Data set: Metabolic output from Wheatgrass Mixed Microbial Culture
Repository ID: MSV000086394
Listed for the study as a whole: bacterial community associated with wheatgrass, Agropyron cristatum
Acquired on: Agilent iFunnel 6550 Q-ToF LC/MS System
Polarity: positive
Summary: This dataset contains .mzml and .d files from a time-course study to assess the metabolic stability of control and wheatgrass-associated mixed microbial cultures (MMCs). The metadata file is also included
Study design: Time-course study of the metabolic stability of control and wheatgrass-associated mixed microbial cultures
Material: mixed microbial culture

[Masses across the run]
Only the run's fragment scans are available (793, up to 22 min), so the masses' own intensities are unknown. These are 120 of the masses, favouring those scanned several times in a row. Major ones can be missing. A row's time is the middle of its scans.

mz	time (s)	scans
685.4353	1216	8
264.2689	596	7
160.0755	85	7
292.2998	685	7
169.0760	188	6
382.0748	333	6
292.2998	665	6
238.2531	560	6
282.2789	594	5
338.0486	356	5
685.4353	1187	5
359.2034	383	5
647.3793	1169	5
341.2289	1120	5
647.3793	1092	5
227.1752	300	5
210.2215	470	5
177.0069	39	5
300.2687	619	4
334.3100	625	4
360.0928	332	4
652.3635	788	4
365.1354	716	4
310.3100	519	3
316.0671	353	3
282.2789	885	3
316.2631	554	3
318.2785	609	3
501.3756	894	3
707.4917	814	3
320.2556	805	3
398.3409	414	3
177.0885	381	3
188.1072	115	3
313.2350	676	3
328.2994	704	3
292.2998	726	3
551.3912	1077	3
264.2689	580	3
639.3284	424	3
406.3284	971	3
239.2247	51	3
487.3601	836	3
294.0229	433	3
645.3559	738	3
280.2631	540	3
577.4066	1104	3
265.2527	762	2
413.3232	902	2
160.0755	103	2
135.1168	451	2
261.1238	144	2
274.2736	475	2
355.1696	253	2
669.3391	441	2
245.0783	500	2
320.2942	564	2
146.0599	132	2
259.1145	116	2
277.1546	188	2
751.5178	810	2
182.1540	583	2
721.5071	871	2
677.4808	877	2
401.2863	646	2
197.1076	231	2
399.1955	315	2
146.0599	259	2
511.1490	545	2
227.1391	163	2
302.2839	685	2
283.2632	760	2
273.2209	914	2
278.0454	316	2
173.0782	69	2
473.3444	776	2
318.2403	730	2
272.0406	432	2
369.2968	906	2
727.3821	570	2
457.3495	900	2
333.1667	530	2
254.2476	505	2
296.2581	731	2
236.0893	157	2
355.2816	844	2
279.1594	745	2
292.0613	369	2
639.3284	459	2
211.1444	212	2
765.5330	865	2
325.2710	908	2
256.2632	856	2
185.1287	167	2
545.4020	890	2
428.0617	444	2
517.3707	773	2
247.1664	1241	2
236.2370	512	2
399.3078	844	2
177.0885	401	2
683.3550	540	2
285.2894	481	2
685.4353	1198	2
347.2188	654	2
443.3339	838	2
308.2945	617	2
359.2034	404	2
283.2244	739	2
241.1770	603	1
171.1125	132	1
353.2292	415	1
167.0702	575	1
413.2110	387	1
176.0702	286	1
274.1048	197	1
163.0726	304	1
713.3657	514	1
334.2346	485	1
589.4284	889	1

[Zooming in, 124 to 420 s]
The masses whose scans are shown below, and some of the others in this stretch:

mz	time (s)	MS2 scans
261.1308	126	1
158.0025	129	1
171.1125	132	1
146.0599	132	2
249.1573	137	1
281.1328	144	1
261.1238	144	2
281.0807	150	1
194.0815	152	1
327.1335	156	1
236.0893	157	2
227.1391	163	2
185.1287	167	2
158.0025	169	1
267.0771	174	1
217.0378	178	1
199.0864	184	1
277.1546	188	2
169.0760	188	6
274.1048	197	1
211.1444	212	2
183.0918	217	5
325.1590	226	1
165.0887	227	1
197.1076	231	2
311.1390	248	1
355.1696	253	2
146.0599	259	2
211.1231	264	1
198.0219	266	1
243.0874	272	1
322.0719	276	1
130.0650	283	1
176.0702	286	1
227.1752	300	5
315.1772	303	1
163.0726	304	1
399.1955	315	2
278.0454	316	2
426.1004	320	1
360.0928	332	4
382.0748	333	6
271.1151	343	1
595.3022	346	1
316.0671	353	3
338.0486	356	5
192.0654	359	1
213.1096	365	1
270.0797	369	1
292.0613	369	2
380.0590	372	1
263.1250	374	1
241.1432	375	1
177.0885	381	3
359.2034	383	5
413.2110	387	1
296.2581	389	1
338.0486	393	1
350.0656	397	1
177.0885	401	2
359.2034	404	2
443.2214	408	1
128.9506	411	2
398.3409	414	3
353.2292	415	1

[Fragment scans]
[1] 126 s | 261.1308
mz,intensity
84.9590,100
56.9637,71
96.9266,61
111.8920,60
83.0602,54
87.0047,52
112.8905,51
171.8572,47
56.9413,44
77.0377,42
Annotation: Fragments with one fitting formula: 83.0602 C4H7N2+, 77.0377 C6H5+. No formula scored well. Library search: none.

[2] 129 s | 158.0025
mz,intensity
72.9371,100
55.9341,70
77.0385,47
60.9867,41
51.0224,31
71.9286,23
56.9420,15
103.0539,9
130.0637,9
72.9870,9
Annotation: Reads as inorganic or metal-containing ion.

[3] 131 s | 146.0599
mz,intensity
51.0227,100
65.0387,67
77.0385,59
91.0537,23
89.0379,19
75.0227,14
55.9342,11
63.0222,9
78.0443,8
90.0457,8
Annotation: Composition C9H8NO+; not identified further.
Assigned peaks: 91.0537 C7H7+ (loss of C2HNO); 89.0379 C7H5+ (loss of C2H3NO); 77.0385 C6H5+ (loss of C3H3NO); 65.0387 C5H5+ (loss of C4H3NO); 63.0222 C5H3+ (loss of C4H5NO); 51.0227 C4H3+ (loss of C5H5NO)

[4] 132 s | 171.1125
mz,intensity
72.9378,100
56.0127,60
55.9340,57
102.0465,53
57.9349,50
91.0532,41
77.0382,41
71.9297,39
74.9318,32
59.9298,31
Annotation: Ion formula probably C8H15N2O2+. Much of the strong signal is not assigned to this ion.

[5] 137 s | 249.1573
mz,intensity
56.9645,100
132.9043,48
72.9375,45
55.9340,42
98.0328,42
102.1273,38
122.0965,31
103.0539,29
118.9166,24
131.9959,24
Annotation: Fragments with one fitting formula: 122.0965 C8H12N+, 102.1273 C6H16N+. No formula scored well. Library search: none.

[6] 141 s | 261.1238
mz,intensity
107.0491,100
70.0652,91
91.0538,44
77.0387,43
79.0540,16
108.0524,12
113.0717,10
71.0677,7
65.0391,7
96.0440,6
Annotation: [M+H]+ of C14H16N2O3; probably cyclo(tyrosyl-prolyl), O=C1NC(Cc2ccc(O)cc2)C(=O)N2CCCC12 or a near isomer. Class: Carboxylic acids and derivatives.
Assigned peaks: 113.0717 C5H9N2O+ (loss of C9H8O2); 107.0491 C7H7O+ (loss of C7H10N2O2); 96.0440 C5H6NO+ (loss of C9H11NO2); 91.0538 C7H7+ (loss of C7H10N2O3); 79.0540 C6H7+ (loss of C8H10N2O3); 77.0387 C6H5+ (loss of C8H12N2O3); 70.0652 C4H8N+ (loss of C10H9NO3); 65.0391 C5H5+ (loss of C9H12N2O3)

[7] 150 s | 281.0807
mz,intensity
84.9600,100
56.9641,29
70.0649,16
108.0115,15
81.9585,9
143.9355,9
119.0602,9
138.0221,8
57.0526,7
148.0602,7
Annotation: Fragments with one fitting formula: 119.0602 C7H7N2+, 70.0649 C4H8N+. Often a marker: 70.0649 (proline immonium); isomers are possible. No formula scored well. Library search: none.

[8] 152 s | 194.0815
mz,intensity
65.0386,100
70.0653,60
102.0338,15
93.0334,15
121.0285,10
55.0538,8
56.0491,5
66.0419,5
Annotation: Ion C10H12NO3+, likely [M+H]+ of C10H11NO3; structure open.
Assigned peaks: 121.0285 C7H5O2+ (loss of C3H7NO); 102.0338 C7H4N+ (loss of C3H8O3); 93.0334 C6H5O+ (loss of C4H7NO2); 70.0653 C4H8N+ (loss of C6H4O3); 65.0386 C5H5+ (loss of C5H7NO3); 56.0491 C3H6N+ (loss of C7H6O3); 55.0538 C4H7+ (loss of C6H5NO3)

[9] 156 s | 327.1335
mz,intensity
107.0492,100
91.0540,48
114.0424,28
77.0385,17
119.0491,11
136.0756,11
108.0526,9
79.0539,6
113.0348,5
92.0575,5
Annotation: [M+H]+ of C18H18N2O4; probably O=C1NC(Cc2ccc(O)cc2)C(=O)NC1Cc1ccc(O)cc1 or a near isomer. Class: Carboxylic acids and derivatives.
Assigned peaks: 136.0756 C8H10NO+ (loss of C10H9NO3); 119.0491 C8H7O+; 113.0348 C4H5N2O2+; 107.0492 C7H7O+; 91.0540 C7H7+; 79.0539 C6H7+; 77.0385 C6H5+

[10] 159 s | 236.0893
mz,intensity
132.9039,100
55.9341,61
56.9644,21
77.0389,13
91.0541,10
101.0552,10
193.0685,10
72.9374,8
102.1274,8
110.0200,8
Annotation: Fragments with one fitting formula: 91.0541 C7H7+, 77.0389 C6H5+. No formula scored well. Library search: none.

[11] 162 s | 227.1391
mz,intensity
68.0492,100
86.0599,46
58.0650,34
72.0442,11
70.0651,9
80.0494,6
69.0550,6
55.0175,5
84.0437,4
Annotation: Tentatively cyclo(L-Leu-L-4-Hyp), CC(C)CC1NC(=O)C2CC(O)CN2C1=O or a related isomer (C11H18N2O3, [M+H]+). Class: Carboxylic acids and derivatives.
Possible structures for C11H18N2O3 [M+H]+ (probability): 0.23 cyclo(L-Leu-L-4-Hyp), CC(C)CC1NC(=O)C2CC(O)CN2C1=O; 0.06 CC(C)CC1NC(=O)C2C(O)CCN2C1=O; 0.04 CCC(C)C1NC(=O)C2CC(O)CN2C1=O; 0.04 CCC(C)C1NC(=O)C2C(O)CCN2C1=O; 0.63 other
Assigned peaks: 86.0599 C4H8NO+ (loss of C7H11NO2); 84.0437 C4H6NO+ (loss of C7H13NO2); 80.0494 C5H6N+ (loss of C6H13NO3); 72.0442 C3H6NO+ (loss of C8H13NO2); 70.0651 C4H8N+ (loss of C7H11NO3); 68.0492 C4H6N+ (loss of C7H13NO3); 58.0650 C3H8N+ (loss of C8H11NO3); 55.0175 C3H3O+ (loss of C8H16N2O2)

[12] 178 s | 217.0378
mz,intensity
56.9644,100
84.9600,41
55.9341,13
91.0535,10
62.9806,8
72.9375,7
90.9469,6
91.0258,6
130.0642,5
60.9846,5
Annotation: No formula scored well. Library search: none.

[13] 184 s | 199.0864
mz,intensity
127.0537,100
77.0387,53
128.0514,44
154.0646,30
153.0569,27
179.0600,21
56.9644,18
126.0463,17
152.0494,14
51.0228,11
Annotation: Ion C12H11N2O+, likely [M+H]+ of C12H10N2O; structure open.
Assigned peaks: 154.0646 C11H8N+ (loss of CH3NO); 153.0569 C11H7N+•; 152.0494 C11H6N+ (loss of CH5NO); 127.0537 C10H7+ (loss of C2H4N2O); 126.0463 C10H6+•; 77.0387 C6H5+ (loss of C6H6N2O); 51.0228 C4H3+ (loss of C8H8N2O)

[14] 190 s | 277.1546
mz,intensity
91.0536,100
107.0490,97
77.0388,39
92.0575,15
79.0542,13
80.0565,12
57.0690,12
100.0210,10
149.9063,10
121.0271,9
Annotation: [M+H]+ of C15H20N2O3; probably Cyclo(Tyr-Leu), CC(C)CC1NC(=O)C(Cc2ccc(O)cc2)NC1=O or a near isomer.
Assigned peaks: 107.0490 C7H7O+ (loss of C8H14N2O2); 91.0536 C7H7+ (loss of C8H14N2O3); 79.0542 C6H7+ (loss of C9H14N2O3); 77.0388 C6H5+; 57.0690 C4H9+

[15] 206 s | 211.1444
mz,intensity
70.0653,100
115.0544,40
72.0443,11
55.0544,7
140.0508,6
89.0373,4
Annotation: Composition C11H19N2O2+; not identified further. Class: Carboxylic acids and derivatives.
Possible structures for C11H18N2O2 [M+H]+ (probability): 0.26 Cyclo(proline-leucine), CC(C)CC1NC(=O)C2CCCN2C1=O; 0.74 other
Assigned peaks: 115.0544 C9H7+; 72.0443 C3H6NO+ (loss of C8H13NO); 70.0653 C4H8N+ (loss of C7H11NO2); 55.0544 C4H7+ (loss of C7H12N2O2)

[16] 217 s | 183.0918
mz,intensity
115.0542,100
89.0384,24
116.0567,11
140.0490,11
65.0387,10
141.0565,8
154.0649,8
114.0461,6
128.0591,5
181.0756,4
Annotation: C12H10N2, seen as [M+H]+. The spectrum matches Harman, Cc1nccc2c1[nH]c1ccccc12 (MSI level 2). A positional isomer or stereoisomer could give the same spectrum. Compound class: Harmala alkaloids.
Assigned peaks: 154.0649 C11H8N+ (loss of CH3N); 140.0490 C10H6N+ (loss of C2H5N); 115.0542 C9H7+ (loss of C3H4N2); 89.0384 C7H5+ (loss of C5H6N2); 65.0387 C5H5+ (loss of C7H6N2)

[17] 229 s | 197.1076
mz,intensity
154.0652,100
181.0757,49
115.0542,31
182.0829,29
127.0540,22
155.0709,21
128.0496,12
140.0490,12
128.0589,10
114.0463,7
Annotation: Composition C13H13N2+; not identified further.
Assigned peaks: 182.0829 C12H10N2+•; 181.0757 C12H9N2+ (loss of CH4); 154.0652 C11H8N+ (loss of C2H5N); 140.0490 C10H6N+ (loss of C3H7N); 128.0496 C9H6N+ (loss of C4H7N); 127.0540 C10H7+ (loss of C3H6N2); 115.0542 C9H7+ (loss of C4H6N2)

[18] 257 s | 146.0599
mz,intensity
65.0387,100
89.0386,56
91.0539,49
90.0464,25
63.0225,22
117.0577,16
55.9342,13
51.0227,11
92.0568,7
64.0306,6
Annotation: Composition C9H8NO+; not identified further.
Assigned peaks: 117.0577 C8H7N+•; 91.0539 C7H7+ (loss of C2HNO); 90.0464 C7H6+•; 89.0386 C7H5+ (loss of C2H3NO); 65.0387 C5H5+ (loss of C4H3NO); 63.0225 C5H3+ (loss of C4H5NO); 51.0227 C4H3+ (loss of C5H5NO)

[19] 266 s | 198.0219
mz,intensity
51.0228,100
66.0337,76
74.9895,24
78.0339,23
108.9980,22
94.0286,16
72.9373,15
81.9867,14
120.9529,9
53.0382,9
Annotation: Ion C8H8NO3S+, likely [M+H]+ of C8H7NO3S; structure open. Class: Pyridines and derivatives.
Possible structures for C8H7NO3S [M+H]+ (probability): 0.13 6-methylsulfanylcarbonylpyridine-2-carboxylic acid, CSC(=O)c1cccc(C(=O)O)n1 (in silico); 0.87 other
Assigned peaks: 108.9980 C5H3NS+•; 94.0286 C5H4NO+ (loss of C3H4O2S); 81.9867 C4H2S+•; 78.0339 C5H4N+ (loss of C3H4O3S); 74.9895 C2H3OS+ (loss of C6H5NO2); 66.0337 C4H4N+ (loss of C4H4O3S); 53.0382 C4H5+ (loss of C4H3NO3S); 51.0228 C4H3+ (loss of C4H5NO3S)

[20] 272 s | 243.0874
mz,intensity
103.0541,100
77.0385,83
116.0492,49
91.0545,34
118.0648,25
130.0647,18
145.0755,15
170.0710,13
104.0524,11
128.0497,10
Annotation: Level 2: lumichrome | C12H10N4O2 | [M+H]+ | Cc1cc2nc3[nH]c(=O)[nH]c(=O)c3nc2cc1C. Belongs to Organoheterocyclic compounds > Pteridines and derivatives.
Assigned peaks: 170.0710 C10H8N3+ (loss of C2H3NO2); 145.0755 C9H9N2+ (loss of C3H2N2O2); 130.0647 C9H8N+ (loss of C3H3N3O2); 128.0497 C9H6N+ (loss of C3H5N3O2); 118.0648 C8H8N+ (loss of C4H3N3O2); 116.0492 C8H6N+ (loss of C4H5N3O2); 103.0541 C8H7+ (loss of C4H4N4O2); 91.0545 C7H7+ (loss of C5H4N4O2); 77.0385 C6H5+ phenyl

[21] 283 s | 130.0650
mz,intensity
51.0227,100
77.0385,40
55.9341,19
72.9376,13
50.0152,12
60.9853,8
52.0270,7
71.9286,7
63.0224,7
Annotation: Composition C9H8N+; not identified further.
Assigned peaks: 77.0385 C6H5+ (loss of C3H3N); 63.0224 C5H3+ (loss of C4H5N); 51.0227 C4H3+ (loss of C5H5N); 50.0152 C4H2+•

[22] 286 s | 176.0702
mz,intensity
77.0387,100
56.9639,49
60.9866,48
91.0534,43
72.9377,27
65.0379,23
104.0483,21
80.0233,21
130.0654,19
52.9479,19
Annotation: Ion C10H10NO2+, likely [M+H]+ of C10H9NO2; structure open.
Possible structures for C10H9NO2 [M+H]+ (probability): 0.35 7-Amino-4-methylcoumarin, Cc1cc(=O)oc2cc(N)ccc12; 0.65 other
Assigned peaks: 130.0654 C9H8N+ (loss of CH2O2); 104.0483 C7H6N+ (loss of C3H4O2); 91.0534 C7H7+ (loss of C3H3NO2); 77.0387 C6H5+ (loss of C4H5NO2); 65.0379 C5H5+ (loss of C5H5NO2)

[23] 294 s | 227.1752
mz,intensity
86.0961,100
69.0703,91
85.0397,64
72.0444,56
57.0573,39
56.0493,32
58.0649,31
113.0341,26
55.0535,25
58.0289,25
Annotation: Ion C12H23N2O2+, likely [M+H]+ of C12H22N2O2; structure open. Class: Carboxylic acids and derivatives.
Assigned peaks: 113.0341 C4H5N2O2+ (loss of C8H18); 86.0961 C5H12N+ (loss of C7H11NO2); 85.0397 C3H5N2O+ (loss of C9H18O); 72.0444 C3H6NO+ (loss of C9H17NO); 69.0703 C5H9+ (loss of C7H14N2O2); 58.0649 C3H8N+ (loss of C9H15NO2); 58.0289 C2H4NO+ (loss of C10H19NO); 56.0493 C3H6N+ (loss of C9H17NO2); 55.0535 C4H7+ (loss of C8H16N2O2)

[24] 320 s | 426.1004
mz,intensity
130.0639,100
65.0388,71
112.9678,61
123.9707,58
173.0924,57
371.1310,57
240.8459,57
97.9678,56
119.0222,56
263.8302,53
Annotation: Fragments with one fitting formula: 65.0388 C5H5+. No formula scored well. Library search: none.

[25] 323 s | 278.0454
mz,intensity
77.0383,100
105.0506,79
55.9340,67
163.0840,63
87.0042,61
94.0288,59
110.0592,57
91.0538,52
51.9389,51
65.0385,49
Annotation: Fragments with one fitting formula: 94.0288 C5H4NO+, 77.0383 C6H5+, 65.0385 C5H5+. No formula scored well. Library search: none.

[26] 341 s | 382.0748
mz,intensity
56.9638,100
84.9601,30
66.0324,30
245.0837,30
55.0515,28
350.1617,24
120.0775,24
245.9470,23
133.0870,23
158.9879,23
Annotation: No formula scored well. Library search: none.

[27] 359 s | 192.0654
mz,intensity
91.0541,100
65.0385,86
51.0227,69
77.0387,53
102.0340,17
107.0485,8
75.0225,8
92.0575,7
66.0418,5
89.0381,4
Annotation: Ion C10H10NO3+, likely [M+H]+ of C10H9NO3; structure open.
Possible structures for C10H9NO3 [M+H]+ (probability): 0.17 5-hydroxyindole-3-acetic acid, O=C(O)Cc1c[nH]c2ccc(O)cc12; 0.83 other
Assigned peaks: 107.0485 C7H7O+ (loss of C3H3NO2); 102.0340 C7H4N+ (loss of C3H6O3); 91.0541 C7H7+ (loss of C3H3NO3); 89.0381 C7H5+ (loss of C3H5NO3); 77.0387 C6H5+ (loss of C4H5NO3); 65.0385 C5H5+ (loss of C5H5NO3); 51.0227 C4H3+ (loss of C6H7NO3)

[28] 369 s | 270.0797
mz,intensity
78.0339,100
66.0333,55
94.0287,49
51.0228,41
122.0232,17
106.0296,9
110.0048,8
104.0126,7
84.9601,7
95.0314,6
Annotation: Tentative formulas, best first: C12H16NO4S+ 0.56. The first would be C12H15NO4S as [M+H]+. Assuming C12H16NO4S+: assigned ions: 122.0232 C6H4NO2+, 110.0048 C5H4NS+, 106.0296 C6H4NO+, 94.0287 C5H4NO+, 78.0339 C5H4N+, 66.0333 C4H4N+, 51.0228 C4H3+. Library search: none.

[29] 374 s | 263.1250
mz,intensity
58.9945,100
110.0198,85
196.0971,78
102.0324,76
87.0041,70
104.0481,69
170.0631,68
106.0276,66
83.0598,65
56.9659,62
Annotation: Fragments with one fitting formula: 83.0598 C4H7N2+. No formula scored well. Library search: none.

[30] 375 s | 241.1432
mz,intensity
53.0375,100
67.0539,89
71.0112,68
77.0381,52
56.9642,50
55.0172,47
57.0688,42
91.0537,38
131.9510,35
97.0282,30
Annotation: Ion formula probably C13H21O4+.
Assigned peaks: 97.0282 C5H5O2+ (loss of C8H16O2); 91.0537 C7H7+ (loss of C6H14O4); 77.0381 C6H5+ (loss of C7H16O4); 67.0539 C5H7+ (loss of C8H14O4); 57.0688 C4H9+ (loss of C9H12O4); 55.0172 C3H3O+ (loss of C10H18O3); 53.0375 C4H5+ (loss of C9H16O4)

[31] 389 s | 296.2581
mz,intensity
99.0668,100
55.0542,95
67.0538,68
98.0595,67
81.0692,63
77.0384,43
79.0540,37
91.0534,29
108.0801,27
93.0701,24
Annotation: Ion C18H34NO2+, likely [M+H]+ of C18H33NO2; structure open.
Assigned peaks: 108.0801 C7H10N+ (loss of C11H24O2); 98.0595 C5H8NO+ (loss of C13H26O); 93.0701 C7H9+; 91.0534 C7H7+; 81.0692 C6H9+; 79.0540 C6H7+; 77.0384 C6H5+; 67.0538 C5H7+; 55.0542 C4H7+

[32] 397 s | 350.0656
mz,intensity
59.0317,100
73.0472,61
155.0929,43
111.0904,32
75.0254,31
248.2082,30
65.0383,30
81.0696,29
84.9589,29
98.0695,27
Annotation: Fragments with one fitting formula: 81.0696 C6H9+, 65.0383 C5H5+. No formula scored well. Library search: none.

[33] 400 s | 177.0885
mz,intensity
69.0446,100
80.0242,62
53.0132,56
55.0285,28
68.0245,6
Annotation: Tentative formulas, best first: C7H9N6+ 0.71. The first would be C7H8N6 as [M+H]+. Assuming C7H9N6+: assigned product ions: 80.0242 C3H2N3+, 69.0446 C3H5N2+, 55.0285 C2H3N2+, 53.0132 C2HN2+. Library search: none.

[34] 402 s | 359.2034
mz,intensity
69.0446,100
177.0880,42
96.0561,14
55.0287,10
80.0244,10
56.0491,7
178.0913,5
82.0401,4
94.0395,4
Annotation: Fragments with one fitting formula: 69.0446 C3H5N2+, 56.0491 C3H6N+, 55.0287 C2H3N2+. Tentative formulas, best first: C14H27N6O5+ 0.34. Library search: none.

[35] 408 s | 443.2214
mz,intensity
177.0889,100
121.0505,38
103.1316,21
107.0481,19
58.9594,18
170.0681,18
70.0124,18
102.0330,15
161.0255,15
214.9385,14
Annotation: Fragments with one fitting formula: 121.0505 C5H5N4+, 102.0330 C7H4N+. No formula scored well. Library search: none.

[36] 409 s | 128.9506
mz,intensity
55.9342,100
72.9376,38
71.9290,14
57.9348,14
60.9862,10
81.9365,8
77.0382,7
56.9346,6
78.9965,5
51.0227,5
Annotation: Reads as inorganic or metal-containing ion.

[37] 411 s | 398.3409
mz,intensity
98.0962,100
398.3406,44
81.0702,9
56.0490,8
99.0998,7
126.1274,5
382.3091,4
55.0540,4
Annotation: Level 2: Solanidine | C27H43NO | [M+H]+ | CC1CCC2C(C)C3C(CC4C5CC=C6CC(O)CCC6(C)C5CCC43C)N2C1. (Steroids and steroid derivatives).
Assigned peaks: 398.3406 C27H44NO+ (precursor); 382.3091 C26H40NO+ (loss of CH4); 126.1274 C8H16N+; 98.0962 C6H12N+; 81.0702 C6H9+; 56.0490 C3H6N+; 55.0540 C4H7+

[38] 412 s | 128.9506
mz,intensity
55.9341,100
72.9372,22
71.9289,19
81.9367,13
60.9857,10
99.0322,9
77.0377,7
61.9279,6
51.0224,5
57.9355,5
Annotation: Reads as inorganic or metal-containing ion.

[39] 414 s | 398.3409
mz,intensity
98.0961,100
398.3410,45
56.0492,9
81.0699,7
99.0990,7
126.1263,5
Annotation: Tentatively Solanidine, CC1CCC2C(C)C3C(CC4C5CC=C6CC(O)CCC6(C)C5CCC43C)N2C1 or a related isomer (C27H43NO, [M+H]+). Class: Steroids and steroid derivatives.
Possible structures for C27H43NO [M+H]+ (probability): 0.48 Solanidine, CC1CCC2C(C)C3C(CC4C5CC=C6CC(O)CCC6(C)C5CCC43C)N2C1; 0.07 CC1CCC2C(C)C3(C)C4CCC5C(CC=C6CC(O)CCC65C)C4CC3N2C1; 0.06 CC1CCC2C(C)C3CCC4C5CC=C6CC(O)CCC6(C)C5CCC34CN2C1; 0.05 Veralinine, CC1CCC(C(C)C2(C)CCC3C2=CCC2C3CC=C3CC(O)CCC32C)NC1; 0.04 CC1CCC2C(C)C3CCC4C(CC5C4CC=C4CC(O)CCC45C)C3CN2C1; 0.30 other
Assigned peaks: 398.3410 C27H44NO+ (precursor); 98.0961 C6H12N+; 81.0699 C6H9+; 56.0492 C3H6N+

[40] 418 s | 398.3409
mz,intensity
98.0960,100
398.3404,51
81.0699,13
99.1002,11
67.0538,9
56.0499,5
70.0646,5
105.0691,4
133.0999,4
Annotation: Tentatively Solanidine, CC1CCC2C(C)C3C(CC4C5CC=C6CC(O)CCC6(C)C5CCC43C)N2C1 or a related isomer (C27H43NO, [M+H]+). Class: Steroids and steroid derivatives.
Possible structures for C27H43NO [M+H]+ (probability): 0.47 Solanidine, CC1CCC2C(C)C3C(CC4C5CC=C6CC(O)CCC6(C)C5CCC43C)N2C1; 0.07 CC1CCC2C(C)C3(C)C4CCC5C(CC=C6CC(O)CCC65C)C4CC3N2C1; 0.06 CC1CCC2C(C)C3CCC4C5CC=C6CC(O)CCC6(C)C5CCC34CN2C1; 0.05 Veralinine, CC1CCC(C(C)C2(C)CCC3C2=CCC2C3CC=C3CC(O)CCC32C)NC1; 0.04 CC1CCC2C(C)C3CCC4C(CC5C4CC=C4CC(O)CCC45C)C3CN2C1; 0.31 other
Assigned peaks: 398.3404 C27H44NO+ (precursor); 105.0691 C8H9+; 98.0960 C6H12N+; 81.0699 C6H9+; 70.0646 C4H8N+; 67.0538 C5H7+; 56.0499 C3H6N+

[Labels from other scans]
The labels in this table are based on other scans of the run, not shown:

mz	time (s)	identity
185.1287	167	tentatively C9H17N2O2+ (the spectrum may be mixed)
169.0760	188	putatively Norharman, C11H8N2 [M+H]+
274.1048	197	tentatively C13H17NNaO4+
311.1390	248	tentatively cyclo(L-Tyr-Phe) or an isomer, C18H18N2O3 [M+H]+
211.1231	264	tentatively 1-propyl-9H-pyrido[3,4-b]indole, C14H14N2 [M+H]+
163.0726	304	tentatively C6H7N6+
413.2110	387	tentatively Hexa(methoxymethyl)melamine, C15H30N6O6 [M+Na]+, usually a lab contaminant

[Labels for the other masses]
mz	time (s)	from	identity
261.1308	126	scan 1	unknown
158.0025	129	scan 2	probably an inorganic or metal-containing ion
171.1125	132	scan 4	tentatively C8H15N2O2+ (the spectrum may be mixed)
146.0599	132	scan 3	C9H8NO+
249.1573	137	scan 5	unknown
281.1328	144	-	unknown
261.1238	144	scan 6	likely cyclo(tyrosyl-prolyl) or an isomer, C14H16N2O3 [M+H]+
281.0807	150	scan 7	unknown
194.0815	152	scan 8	probably C10H11NO3 [M+H]+
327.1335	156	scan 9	likely O=C1NC(Cc2ccc(O)cc2)C(=O)NC1Cc1ccc(O)cc1 or an isomer, C18H18N2O4 [M+H]+
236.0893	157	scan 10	unknown
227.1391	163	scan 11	tentatively cyclo(L-Leu-L-4-Hyp) or an isomer, C11H18N2O3 [M+H]+
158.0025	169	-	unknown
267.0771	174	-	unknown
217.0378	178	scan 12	unknown
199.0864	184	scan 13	probably C12H10N2O [M+H]+
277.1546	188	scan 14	likely Cyclo(Tyr-Leu) or an isomer, C15H20N2O3 [M+H]+
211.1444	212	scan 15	C11H19N2O2+
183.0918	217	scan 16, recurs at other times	putatively Harman, C12H10N2 [M+H]+ (perhaps background, or a peak's tail)
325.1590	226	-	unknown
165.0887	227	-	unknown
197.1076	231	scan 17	C13H13N2+
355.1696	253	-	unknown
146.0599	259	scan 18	C9H8NO+
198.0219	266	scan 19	probably C8H7NO3S [M+H]+
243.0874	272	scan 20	putatively lumichrome, C12H10N4O2 [M+H]+
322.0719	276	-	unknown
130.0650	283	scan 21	C9H8N+
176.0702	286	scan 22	probably C10H9NO2 [M+H]+
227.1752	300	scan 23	probably C12H22N2O2 [M+H]+
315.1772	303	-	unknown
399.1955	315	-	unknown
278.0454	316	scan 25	unknown
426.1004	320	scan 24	unknown
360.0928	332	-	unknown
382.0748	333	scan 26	unknown
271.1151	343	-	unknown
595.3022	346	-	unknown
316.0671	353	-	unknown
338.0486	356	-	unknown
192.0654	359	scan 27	probably C10H9NO3 [M+H]+
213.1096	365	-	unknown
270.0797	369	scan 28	unknown
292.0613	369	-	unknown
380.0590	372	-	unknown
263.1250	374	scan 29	unknown
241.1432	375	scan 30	tentatively C13H21O4+
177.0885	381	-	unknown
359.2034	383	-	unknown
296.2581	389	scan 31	probably C18H33NO2 [M+H]+
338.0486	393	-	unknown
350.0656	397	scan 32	unknown
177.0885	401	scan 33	unknown
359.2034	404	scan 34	unknown
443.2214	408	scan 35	unknown
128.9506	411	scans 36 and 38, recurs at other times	probably an inorganic or metal-containing ion (perhaps background, or a peak's tail)
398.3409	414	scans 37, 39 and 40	putatively Solanidine, C27H43NO [M+H]+
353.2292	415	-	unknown